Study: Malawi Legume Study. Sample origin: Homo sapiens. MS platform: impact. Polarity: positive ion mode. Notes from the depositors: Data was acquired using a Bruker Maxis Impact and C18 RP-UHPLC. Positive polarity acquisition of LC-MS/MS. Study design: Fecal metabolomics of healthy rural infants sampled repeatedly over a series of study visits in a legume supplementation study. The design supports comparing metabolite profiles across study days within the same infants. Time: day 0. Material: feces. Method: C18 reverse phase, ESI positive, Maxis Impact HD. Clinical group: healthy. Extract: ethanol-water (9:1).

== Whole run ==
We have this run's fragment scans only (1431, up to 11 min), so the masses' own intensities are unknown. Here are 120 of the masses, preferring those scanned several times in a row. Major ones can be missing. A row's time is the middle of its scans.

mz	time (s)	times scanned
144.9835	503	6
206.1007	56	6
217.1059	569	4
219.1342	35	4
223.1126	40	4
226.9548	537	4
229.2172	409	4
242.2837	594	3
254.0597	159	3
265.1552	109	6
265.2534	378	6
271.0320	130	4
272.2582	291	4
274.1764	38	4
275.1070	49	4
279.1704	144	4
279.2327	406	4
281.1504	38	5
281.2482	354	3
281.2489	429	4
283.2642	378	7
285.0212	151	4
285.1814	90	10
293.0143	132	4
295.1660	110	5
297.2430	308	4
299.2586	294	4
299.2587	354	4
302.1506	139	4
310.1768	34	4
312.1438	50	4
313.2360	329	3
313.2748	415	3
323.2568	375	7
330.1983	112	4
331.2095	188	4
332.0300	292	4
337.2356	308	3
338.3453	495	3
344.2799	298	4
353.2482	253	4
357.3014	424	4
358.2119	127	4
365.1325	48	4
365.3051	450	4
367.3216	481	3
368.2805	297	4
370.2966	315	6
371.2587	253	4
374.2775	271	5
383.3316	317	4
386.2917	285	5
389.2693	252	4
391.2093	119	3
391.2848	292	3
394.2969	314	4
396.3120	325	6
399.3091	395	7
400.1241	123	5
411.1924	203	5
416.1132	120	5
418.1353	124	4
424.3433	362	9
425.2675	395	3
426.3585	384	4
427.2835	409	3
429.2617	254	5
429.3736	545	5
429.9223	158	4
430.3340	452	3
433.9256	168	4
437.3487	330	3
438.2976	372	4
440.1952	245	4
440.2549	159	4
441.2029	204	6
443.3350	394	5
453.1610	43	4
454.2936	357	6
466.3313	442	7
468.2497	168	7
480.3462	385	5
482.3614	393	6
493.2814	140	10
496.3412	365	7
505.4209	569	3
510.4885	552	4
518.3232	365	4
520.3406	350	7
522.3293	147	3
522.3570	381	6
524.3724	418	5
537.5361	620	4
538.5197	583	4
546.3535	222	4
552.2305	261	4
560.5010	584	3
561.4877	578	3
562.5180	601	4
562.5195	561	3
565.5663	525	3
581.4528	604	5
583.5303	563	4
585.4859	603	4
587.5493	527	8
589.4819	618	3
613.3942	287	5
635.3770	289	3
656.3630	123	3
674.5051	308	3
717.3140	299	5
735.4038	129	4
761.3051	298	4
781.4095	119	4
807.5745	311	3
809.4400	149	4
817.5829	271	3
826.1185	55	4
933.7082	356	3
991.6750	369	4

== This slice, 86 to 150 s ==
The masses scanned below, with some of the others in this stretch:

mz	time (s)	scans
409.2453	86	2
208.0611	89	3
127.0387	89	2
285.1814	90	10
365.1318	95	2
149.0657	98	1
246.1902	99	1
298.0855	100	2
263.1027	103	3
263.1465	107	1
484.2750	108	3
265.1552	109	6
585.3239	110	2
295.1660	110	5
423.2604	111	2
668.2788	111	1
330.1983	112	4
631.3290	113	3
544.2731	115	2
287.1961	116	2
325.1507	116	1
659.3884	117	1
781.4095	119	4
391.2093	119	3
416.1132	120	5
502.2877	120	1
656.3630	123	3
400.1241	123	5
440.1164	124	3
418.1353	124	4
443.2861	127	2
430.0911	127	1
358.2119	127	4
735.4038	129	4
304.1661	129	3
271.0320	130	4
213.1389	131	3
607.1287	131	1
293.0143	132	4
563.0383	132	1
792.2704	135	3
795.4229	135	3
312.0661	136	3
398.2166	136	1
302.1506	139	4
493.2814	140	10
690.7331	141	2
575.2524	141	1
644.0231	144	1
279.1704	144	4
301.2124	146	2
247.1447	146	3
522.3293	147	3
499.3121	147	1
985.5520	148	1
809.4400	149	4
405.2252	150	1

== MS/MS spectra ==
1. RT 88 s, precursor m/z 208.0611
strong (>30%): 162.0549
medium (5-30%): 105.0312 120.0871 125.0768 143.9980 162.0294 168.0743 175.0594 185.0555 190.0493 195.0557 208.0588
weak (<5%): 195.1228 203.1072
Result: Composition C10H10NO4+; not identified further.
Peak formulas, by exact mass: 162.0549 = C9H8NO2+ (loss of CH2O2); 190.0493 = C10H8NO3+ (loss of H2O); 208.0588 = precursor

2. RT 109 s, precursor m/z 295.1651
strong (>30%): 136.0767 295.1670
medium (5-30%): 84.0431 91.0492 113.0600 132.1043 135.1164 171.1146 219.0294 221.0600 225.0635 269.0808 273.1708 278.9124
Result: Likely formula C15H22N2O4 ([M+H]+, ion C15H23N2O4+). Likely class: Carboxylic acids and derivatives.
Chance of each structure for C15H22N2O4 [M+H]+: H-Tyr-Leu-OH, CC(C)CC(NC(=O)C(N)Cc1ccc(O)cc1)C(=O)O: 0.08; CC(C)CC(NC(=O)C(N)Cc1cccc(O)c1)C(=O)O (in silico): 0.03; not listed: 0.89
Peak formulas, by exact mass: 113.0600 = C6H9O2+; 135.1164 = C10H15+; 136.0767 = C8H10NO+; 295.1670 = precursor

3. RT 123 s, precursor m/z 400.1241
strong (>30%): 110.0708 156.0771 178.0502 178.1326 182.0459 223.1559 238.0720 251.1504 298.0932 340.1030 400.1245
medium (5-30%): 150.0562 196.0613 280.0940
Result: Composition C17H22NO10+; not identified further. Another ion of the same compound would help confirm this.
Peak formulas, by exact mass: 178.0502 = C9H8NO3+; 182.0459 = C8H8NO4+; 196.0613 = C9H10NO4+; 238.0720 = C11H12NO5+; 251.1504 = C14H21NO3+•; 280.0940 = C14H16O6+•; 298.0932 = C13H16NO7+; 340.1030 = C15H18NO8+ (loss of C2H4O2); 400.1245 = precursor

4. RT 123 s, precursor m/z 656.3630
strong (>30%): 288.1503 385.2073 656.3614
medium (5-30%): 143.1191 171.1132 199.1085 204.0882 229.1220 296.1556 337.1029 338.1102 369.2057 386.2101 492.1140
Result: Likely formula C29H49N7O10 ([M+H]+, ion C29H50N7O10+). Likely class: Polypeptides. A better scan would help confirm this.
Chance of each structure for C29H49N7O10 [M+H]+: CC(N)C(=O)NC(C(=O)NC(C(=O)N1CCCC1C(=O)N1CCCC1C(=O)NC(C(=O)NC(C)C(=O)O)C(C)O)C(C)O)C(C)C (in silico): 0.12; not listed: 0.88
Peak formulas, by exact mass: 171.1132 = C8H15N2O2+; 199.1085 = C9H15N2O3+; 204.0882 = C9H10N5O+; 229.1220 = C15H17O2+; 296.1556 = C9H22N5O6+; 369.2057 = C23H29O4+; 656.3614 = precursor

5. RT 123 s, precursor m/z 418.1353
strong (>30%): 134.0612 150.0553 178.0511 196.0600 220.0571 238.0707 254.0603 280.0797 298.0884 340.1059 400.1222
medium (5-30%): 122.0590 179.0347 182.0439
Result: Likely formula C17H23NO11 ([M+H]+, ion C17H24NO11+).
Chance of each structure for C17H23NO11 [M+H]+: CC(=O)NC1C(O)C=C(C(=O)O)OC1C(OC(C)=O)C(COC(C)=O)OC(C)=O: 0.18; not listed: 0.82
Peak formulas, by exact mass: 150.0553 = C8H8NO2+; 179.0347 = C9H7O4+; 182.0439 = C8H8NO4+; 196.0600 = C9H10NO4+; 238.0707 = C11H12NO5+; 400.1222 = C17H22NO10+ (loss of H2O)

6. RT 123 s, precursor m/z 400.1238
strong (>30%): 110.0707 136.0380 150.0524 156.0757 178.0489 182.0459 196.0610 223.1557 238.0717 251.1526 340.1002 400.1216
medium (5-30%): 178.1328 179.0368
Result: Comes out with scan 5, and the two masses fit one molecule, C17H23NO11, as [M+H]+ there and [M+H-H2O]+ here. So this ion is probably C17H22NO10+.

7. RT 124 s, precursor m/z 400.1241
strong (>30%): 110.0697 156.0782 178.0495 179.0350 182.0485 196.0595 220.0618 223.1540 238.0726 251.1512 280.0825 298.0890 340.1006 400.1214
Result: Appears at about the same time as scan 5, and the two masses fit one molecule, C17H23NO11, as [M+H]+ there and [M+H-H2O]+ here. From this scan alone: Losses from the precursor: C6H10O5 to 238.0726, C6H12O6 to 220.0618.

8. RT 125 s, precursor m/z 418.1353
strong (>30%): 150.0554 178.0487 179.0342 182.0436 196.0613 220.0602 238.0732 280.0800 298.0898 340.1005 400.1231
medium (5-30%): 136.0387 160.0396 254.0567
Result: Likely formula C17H23NO11 ([M+H]+, ion C17H24NO11+).
Chance of each structure for C17H23NO11 [M+H]+: CC(=O)NC1C(O)C=C(C(=O)O)OC1C(OC(C)=O)C(COC(C)=O)OC(C)=O: 0.19; not listed: 0.81
Peak formulas, by exact mass: 136.0387 = C7H6NO2+; 150.0554 = C8H8NO2+; 160.0396 = C9H6NO2+; 179.0342 = C9H7O4+; 196.0613 = C9H10NO4+; 220.0602 = C11H10NO4+; 254.0567 = C15H10O4+•; 400.1231 = C17H22NO10+ (loss of H2O)

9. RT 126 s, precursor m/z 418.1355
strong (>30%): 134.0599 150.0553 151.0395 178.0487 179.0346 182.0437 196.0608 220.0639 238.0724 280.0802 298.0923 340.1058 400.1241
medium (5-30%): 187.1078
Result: Likely formula C17H23NO11 ([M+H]+, ion C17H24NO11+).
Chance of each structure for C17H23NO11 [M+H]+: CC(=O)NC1C(O)C=C(C(=O)O)OC1C(OC(C)=O)C(COC(C)=O)OC(C)=O: 0.18; not listed: 0.82
Peak formulas, by exact mass: 134.0599 = C8H8NO+; 150.0553 = C8H8NO2+; 151.0395 = C8H7O3+; 179.0346 = C9H7O4+; 196.0608 = C9H10NO4+; 238.0724 = C11H12NO5+; 280.0802 = C13H14NO6+; 298.0923 = C13H16NO7+; 400.1241 = C17H22NO10+ (loss of H2O)

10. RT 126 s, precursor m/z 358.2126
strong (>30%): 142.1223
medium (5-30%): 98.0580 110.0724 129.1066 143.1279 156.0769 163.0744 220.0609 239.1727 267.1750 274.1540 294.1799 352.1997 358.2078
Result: Best ion formula, uncertain: C20H28N3O3+.
Peak formulas, by exact mass: 142.1223 = C8H16NO+; 156.0769 = C6H10N3O2+; 163.0744 = C8H9N3O+•; 267.1750 = C19H23O+ (loss of CH5N3O2); 274.1540 = C15H20N3O2+ (loss of C5H8O); 294.1799 = C15H24N3O3+ (loss of C5H4)

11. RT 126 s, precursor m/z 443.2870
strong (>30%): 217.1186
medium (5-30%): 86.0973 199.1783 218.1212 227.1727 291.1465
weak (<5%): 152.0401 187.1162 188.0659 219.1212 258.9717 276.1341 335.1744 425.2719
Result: Best ion formula, uncertain: C21H39N4O6+.
Chance of each structure for C21H38N4O6 [M+H]+: CCC(C)C(N)C(=O)NC(C(=O)N1CCCC1C(=O)NC(C(=O)O)C(C)O)C(C)CC (in silico): 0.05; CCC(C)C(N)C(=O)NC(CC(C)C)C(=O)N1CCCC1C(=O)NC(C(=O)O)C(C)O (in silico): 0.05; CCC(C)C(NC(=O)C(N)CC(C)C)C(=O)N1CCCC1C(=O)NC(C(=O)O)C(C)O (in silico): 0.04; CC(C)CC(N)C(=O)NC(CC(C)C)C(=O)N1CCCC1C(=O)NC(C(=O)O)C(C)O (in silico): 0.03; not listed: 0.83
Peak formulas, by exact mass: 86.0973 = C5H12N+; 217.1186 = C9H17N2O4+

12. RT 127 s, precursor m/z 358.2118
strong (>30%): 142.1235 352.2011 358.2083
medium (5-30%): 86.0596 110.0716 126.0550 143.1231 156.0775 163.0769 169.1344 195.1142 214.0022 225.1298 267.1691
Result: Small ions: 169.1344 C9H17N2O+, 142.1235 C8H16NO+, 86.0596 C4H8NO+.

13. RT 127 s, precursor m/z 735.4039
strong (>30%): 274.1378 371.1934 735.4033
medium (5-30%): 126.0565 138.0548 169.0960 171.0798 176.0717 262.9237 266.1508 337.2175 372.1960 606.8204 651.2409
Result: Unassigned.

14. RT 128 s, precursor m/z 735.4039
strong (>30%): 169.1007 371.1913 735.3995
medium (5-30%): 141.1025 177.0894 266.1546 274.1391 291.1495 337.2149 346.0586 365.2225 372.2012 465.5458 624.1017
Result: Small ions: 169.1007 C13H13+, 141.1025 C7H13N2O+.

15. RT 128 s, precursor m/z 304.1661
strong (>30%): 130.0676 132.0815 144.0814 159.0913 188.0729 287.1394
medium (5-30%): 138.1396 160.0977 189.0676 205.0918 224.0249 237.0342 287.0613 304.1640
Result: Likely formula C16H21N3O3 ([M+H]+, ion C16H22N3O3+). A better scan would help confirm this.
Chance of each structure for C16H21N3O3 [M+H]+: tryptophylvaline, CC(C)C(NC(=O)C(N)Cc1c[nH]c2ccccc12)C(=O)O: 0.10; COC(=O)C(C)(C)NC(=O)C(N)Cc1c[nH]c2ccccc12 (in silico): 0.07; 2-(2-aminopentanoylamino)-3-(1H-indol-3-yl)propanoic acid, CCCC(N)C(=O)NC(Cc1c[nH]c2ccccc12)C(=O)O: 0.04; not listed: 0.79
Peak formulas, by exact mass: 132.0815 = C9H10N+; 144.0814 = C10H10N+; 159.0913 = C10H11N2+; 287.1394 = C16H19N2O3+ (loss of NH3); 304.1640 = precursor

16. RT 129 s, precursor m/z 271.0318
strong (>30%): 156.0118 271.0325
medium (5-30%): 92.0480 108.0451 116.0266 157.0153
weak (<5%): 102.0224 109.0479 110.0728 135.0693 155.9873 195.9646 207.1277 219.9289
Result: [M+H]+ of C9H10N4O2S2: sulfamethizole, Cc1nnc(NS(=O)(=O)c2ccc(N)cc2)s1. Likely class: Benzene and substituted derivatives.
Chance of each structure for C9H10N4O2S2 [M+H]+: sulfamethizole, Cc1nnc(NS(=O)(=O)c2ccc(N)cc2)s1: 0.91; not listed: 0.09
Peak formulas, by exact mass: 108.0451 = C6H6NO+; 155.9873 = C4H2N3O2S+; 156.0118 = C6H6NO2S+; 271.0325 = precursor

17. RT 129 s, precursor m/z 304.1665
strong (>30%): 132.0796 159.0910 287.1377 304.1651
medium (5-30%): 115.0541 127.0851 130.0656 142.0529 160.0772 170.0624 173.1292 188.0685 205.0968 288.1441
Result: Tentatively tryptophylvaline, CC(C)C(NC(=O)C(N)Cc1c[nH]c2ccccc12)C(=O)O or a related isomer (C16H21N3O3, [M+H]+). Likely class: Carboxylic acids and derivatives.
Peak formulas, by exact mass: 115.0541 = C9H7+; 130.0656 = C9H8N+; 159.0910 = C10H11N2+; 173.1292 = C8H17N2O2+; 205.0968 = C11H13N2O2+ (loss of C5H9NO); 287.1377 = C16H19N2O3+ (loss of NH3); 304.1651 = precursor

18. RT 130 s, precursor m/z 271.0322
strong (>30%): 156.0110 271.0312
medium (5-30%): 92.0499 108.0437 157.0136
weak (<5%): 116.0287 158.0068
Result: Putatively sulfamethizole (C9H10N4O2S2, [M+H]+): Cc1nnc(NS(=O)(=O)c2ccc(N)cc2)s1.
Peak formulas, by exact mass: 92.0499 = C6H6N+; 108.0437 = C6H6NO+; 156.0110 = C6H6NO2S+; 271.0312 = precursor

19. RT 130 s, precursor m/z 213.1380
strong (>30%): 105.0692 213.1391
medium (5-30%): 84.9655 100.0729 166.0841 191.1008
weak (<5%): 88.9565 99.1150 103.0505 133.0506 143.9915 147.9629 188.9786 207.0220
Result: Composition C14H17N2+; not identified further. A better scan would help confirm this.
Chance of each structure for C14H17N2 [M]+: 3-methyl-1-[(3-methylphenyl)methyl]pyridin-1-ium-2-amine, Cc1cccc(C[n+]2cccc(C)c2N)c1: 0.15; 4-methyl-1-[(3-methylphenyl)methyl]pyridin-1-ium-2-amine, Cc1cccc(C[n+]2ccc(C)cc2N)c1: 0.15; 5-methyl-1-[(3-methylphenyl)methyl]pyridin-1-ium-2-amine, Cc1cccc(C[n+]2cc(C)ccc2N)c1: 0.11; not listed: 0.59
Peak formulas, by exact mass: 105.0692 = C8H9+; 213.1391 = precursor

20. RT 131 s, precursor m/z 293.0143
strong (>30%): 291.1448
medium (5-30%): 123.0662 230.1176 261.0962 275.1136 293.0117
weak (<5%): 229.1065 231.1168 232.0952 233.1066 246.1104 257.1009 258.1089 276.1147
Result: Comes out with scan 16, and together they fit one molecule, C9H10N4O2S2, as [M+H]+ there and [M+Na]+ here. The ion is then C9H10N4NaO2S2+.

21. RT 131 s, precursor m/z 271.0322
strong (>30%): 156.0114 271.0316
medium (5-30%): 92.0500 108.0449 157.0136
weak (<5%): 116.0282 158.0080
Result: [M+H]+ of sulfamethizole (C9H10N4O2S2); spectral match. Cc1nnc(NS(=O)(=O)c2ccc(N)cc2)s1. Belongs to Benzene and substituted derivatives.
Peak formulas, by exact mass: 92.0500 = C6H6N+; 108.0449 = C6H6NO+; 116.0282 = C3H6N3S+; 156.0114 = C6H6NO2S+; 271.0316 = precursor

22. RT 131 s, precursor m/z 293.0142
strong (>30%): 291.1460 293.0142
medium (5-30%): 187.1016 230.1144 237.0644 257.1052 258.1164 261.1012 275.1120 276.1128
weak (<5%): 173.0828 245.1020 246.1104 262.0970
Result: Appears at about the same time as scan 16, and the two masses fit one molecule, C9H10N4O2S2, as [M+H]+ there and [M+Na]+ here. That would make the ion C9H10N4NaO2S2+.

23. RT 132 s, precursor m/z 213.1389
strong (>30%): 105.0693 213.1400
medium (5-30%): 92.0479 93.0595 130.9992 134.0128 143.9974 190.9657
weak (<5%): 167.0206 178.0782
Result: Likely formula C14H16N2 ([M+H]+, ion C14H17N2+).

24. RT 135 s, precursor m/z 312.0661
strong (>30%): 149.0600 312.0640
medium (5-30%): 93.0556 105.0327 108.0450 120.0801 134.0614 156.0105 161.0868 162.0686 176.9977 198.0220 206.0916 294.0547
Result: Tentatively N4-acetyl-5-hydroxysulfamethoxazole*, CC(=O)Nc1ccc(S(=O)(=O)Nc2cc(CO)on2)cc1 (C12H13N3O5S, [M+H]+). A better scan would help confirm this.
Chance of each structure for C12H13N3O5S [M+H]+: N4-acetyl-5-hydroxysulfamethoxazole*, CC(=O)Nc1ccc(S(=O)(=O)Nc2cc(CO)on2)cc1: 0.58; COc1cc(NS(=O)(=O)c2ccc(NC(C)=O)cc2)no1 (in silico): 0.03; not listed: 0.39
Peak formulas, by exact mass: 93.0556 = C3H9O3+; 105.0327 = C7H5O+; 108.0450 = C6H6NO+; 120.0801 = C8H10N+; 149.0600 = C9H9O2+; 162.0686 = C10H10O2+•; 198.0220 = C8H8NO3S+; 206.0916 = C10H12N3O2+; 294.0547 = C12H12N3O4S+ (loss of H2O); 312.0640 = precursor

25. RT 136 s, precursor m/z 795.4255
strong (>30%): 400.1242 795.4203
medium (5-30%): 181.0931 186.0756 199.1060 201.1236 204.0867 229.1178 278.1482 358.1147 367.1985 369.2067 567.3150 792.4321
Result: Unknown.

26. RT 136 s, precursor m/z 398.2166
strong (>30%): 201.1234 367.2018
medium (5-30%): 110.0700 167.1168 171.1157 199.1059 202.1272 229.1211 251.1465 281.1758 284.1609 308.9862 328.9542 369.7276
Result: Best ion formula, uncertain: C20H32NO7+. Much of the strong signal is not assigned to this ion.

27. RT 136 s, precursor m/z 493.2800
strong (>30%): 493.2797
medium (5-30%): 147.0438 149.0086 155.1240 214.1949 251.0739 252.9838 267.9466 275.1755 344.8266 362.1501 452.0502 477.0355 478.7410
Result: Best ion formula, uncertain: C28H37N4O4+. A better scan would help confirm this.

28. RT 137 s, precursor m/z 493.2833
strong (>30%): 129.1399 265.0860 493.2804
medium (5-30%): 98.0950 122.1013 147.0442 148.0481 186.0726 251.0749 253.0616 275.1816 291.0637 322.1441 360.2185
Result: Best ion formula, uncertain: C28H37N4O4+. A better scan would help confirm this.

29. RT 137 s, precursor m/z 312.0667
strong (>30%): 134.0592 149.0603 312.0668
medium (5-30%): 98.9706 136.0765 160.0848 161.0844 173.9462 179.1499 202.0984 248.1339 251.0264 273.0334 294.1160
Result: Tentatively N4-acetyl-5-hydroxysulfamethoxazole*, CC(=O)Nc1ccc(S(=O)(=O)Nc2cc(CO)on2)cc1 (C12H13N3O5S, [M+H]+). A better scan would help confirm this.
Chance of each structure for C12H13N3O5S [M+H]+: N4-acetyl-5-hydroxysulfamethoxazole*, CC(=O)Nc1ccc(S(=O)(=O)Nc2cc(CO)on2)cc1: 0.58; COc1cc(NS(=O)(=O)c2ccc(NC(C)=O)cc2)no1 (in silico): 0.03; not listed: 0.39
Peak formulas, by exact mass: 136.0765 = C8H10NO+; 149.0603 = C9H9O2+; 161.0844 = C10H11NO+•; 202.0984 = C11H12N3O+; 312.0668 = precursor

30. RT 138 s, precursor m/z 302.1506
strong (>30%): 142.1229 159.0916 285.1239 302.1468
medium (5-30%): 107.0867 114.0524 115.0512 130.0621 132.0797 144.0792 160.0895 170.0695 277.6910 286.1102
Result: Likely trp-pro, NC(Cc1c[nH]c2ccccc12)C(=O)N1CCCC1C(=O)O or a close isomer (C16H19N3O3, [M+H]+).
Peak formulas, by exact mass: 115.0512 = C4H7N2O2+; 130.0621 = C4H8N3O2+; 142.1229 = C8H16NO+; 159.0916 = C10H11N2+; 170.0695 = C7H10N2O3+•; 285.1239 = C16H17N2O3+ (loss of NH3); 302.1468 = precursor

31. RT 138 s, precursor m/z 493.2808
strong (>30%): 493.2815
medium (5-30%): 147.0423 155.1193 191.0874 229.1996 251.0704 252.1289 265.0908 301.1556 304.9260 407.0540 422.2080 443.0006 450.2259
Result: Best ion formula, uncertain: C28H37N4O4+. A better scan would help confirm this.

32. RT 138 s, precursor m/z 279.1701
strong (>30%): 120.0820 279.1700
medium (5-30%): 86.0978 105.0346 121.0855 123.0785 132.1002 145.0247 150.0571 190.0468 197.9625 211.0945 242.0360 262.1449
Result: Likely formula C15H22N2O3 ([M+H]+, ion C15H23N2O3+).

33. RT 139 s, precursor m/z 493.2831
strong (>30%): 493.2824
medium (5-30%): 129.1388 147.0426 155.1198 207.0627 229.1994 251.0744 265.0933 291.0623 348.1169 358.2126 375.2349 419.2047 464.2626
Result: Best ion formula, uncertain: C28H37N4O4+. A better scan would help confirm this.

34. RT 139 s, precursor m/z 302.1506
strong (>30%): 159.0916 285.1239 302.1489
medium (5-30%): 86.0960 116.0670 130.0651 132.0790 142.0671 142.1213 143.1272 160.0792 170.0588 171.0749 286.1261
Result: Likely trp-pro, NC(Cc1c[nH]c2ccccc12)C(=O)N1CCCC1C(=O)O or a close isomer (C16H19N3O3, [M+H]+). Likely class: Carboxylic acids and derivatives. A better scan would help confirm this.
Peak formulas, by exact mass: 86.0960 = C5H12N+; 130.0651 = C9H8N+; 159.0916 = C10H11N2+; 285.1239 = C16H17N2O3+ (loss of NH3); 302.1489 = precursor

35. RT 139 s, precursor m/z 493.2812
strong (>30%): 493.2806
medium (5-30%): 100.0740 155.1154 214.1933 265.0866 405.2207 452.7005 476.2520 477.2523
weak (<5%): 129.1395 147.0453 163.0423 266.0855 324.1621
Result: Best ion formula, uncertain: C28H37N4O4+. A better scan would help confirm this.

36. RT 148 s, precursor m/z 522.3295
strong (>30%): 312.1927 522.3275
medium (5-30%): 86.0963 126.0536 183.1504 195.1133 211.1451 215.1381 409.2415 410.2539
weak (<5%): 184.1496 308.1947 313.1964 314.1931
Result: Likely formula C26H43N5O6 ([M+H]+, ion C26H44N5O6+). Likely class: Polypeptides.
Chance of each structure for C26H43N5O6 [M+H]+: CCC(C)C(N)C(=O)N1CCCC1C(=O)N1CCCC1C(=O)N1CCCC1C(=O)NC(C(=O)O)C(C)C (in silico): 0.08; CC(C)CC(N)C(=O)N1CCCC1C(=O)N1CCCC1C(=O)N1CCCC1C(=O)NC(C(=O)O)C(C)C (in silico): 0.08; not listed: 0.84
Peak formulas, by exact mass: 86.0963 = C5H12N+; 126.0536 = C4H6N4O+•; 183.1504 = C10H19N2O+; 195.1133 = C10H15N2O2+; 211.1451 = C11H19N2O2+; 312.1927 = C15H26N3O4+; 522.3275 = precursor

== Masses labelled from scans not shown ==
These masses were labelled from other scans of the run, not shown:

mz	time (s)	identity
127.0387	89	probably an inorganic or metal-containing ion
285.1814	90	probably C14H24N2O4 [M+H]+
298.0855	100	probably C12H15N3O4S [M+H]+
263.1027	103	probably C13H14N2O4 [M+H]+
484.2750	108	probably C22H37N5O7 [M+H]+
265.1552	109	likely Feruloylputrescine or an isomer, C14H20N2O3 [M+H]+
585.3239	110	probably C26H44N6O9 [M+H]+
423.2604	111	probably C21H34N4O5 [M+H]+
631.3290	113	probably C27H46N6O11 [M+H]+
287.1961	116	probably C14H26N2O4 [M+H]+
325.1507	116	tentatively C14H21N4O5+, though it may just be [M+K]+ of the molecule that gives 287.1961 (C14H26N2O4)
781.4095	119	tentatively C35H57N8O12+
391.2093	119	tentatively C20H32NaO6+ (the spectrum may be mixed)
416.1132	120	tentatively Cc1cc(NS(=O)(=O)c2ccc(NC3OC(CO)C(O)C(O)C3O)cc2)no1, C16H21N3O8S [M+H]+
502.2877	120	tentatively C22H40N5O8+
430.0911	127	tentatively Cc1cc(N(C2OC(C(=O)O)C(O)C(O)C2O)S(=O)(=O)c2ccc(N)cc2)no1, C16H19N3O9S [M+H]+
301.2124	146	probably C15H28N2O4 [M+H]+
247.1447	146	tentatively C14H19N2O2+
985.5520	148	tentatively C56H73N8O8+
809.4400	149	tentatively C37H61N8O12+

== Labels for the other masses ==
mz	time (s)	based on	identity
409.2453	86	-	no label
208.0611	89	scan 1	C10H10NO4+
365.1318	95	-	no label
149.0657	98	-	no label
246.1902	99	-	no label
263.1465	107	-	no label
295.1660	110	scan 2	probably C15H22N2O4 [M+H]+
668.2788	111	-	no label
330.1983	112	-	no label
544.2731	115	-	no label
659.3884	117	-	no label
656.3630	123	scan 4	probably C29H49N7O10 [M+H]+
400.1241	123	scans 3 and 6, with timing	probably [M+H-H2O]+ of the molecule that gives 418.1353 (C17H23NO11)
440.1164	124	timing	probably [M+Na]+ of the molecule that gives 418.1353 (C17H23NO11)
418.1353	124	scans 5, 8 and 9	probably C17H23NO11 [M+H]+
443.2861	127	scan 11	tentatively C21H39N4O6+
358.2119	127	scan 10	tentatively C20H28N3O3+
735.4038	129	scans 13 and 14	no label
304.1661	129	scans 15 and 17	tentatively tryptophylvaline or an isomer, C16H21N3O3 [M+H]+
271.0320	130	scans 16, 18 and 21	sulfamethizole, C9H10N4O2S2 [M+H]+, often an added standard
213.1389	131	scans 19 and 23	probably C14H16N2 [M+H]+
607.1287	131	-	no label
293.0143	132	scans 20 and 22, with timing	probably [M+Na]+ of the molecule that gives 271.0320 (sulfamethizole), often an added standard
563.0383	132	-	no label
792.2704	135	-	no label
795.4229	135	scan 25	no label
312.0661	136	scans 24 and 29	probably C12H13N3O5S [M+H]+
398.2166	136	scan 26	tentatively C20H32NO7+ (the spectrum may be mixed)
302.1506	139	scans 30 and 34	likely trp-pro or an isomer, C16H19N3O3 [M+H]+
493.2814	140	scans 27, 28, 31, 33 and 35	tentatively C28H37N4O4+
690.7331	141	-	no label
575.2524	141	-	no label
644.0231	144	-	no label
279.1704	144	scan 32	probably C15H22N2O3 [M+H]+
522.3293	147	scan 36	probably C26H43N5O6 [M+H]+
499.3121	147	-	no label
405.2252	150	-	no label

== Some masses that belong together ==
- At 124 s, 3 masses probably come from one molecule, C17H23NO11: 418.1353 [M+H]+, 440.1164 [M+Na]+ and 400.1241 [M+H-H2O]+.
- At 130 s, 2 masses probably come from one molecule, sulfamethizole (C9H10N4O2S2), often an added standard: 271.0320 [M+H]+ and 293.0143 [M+Na]+.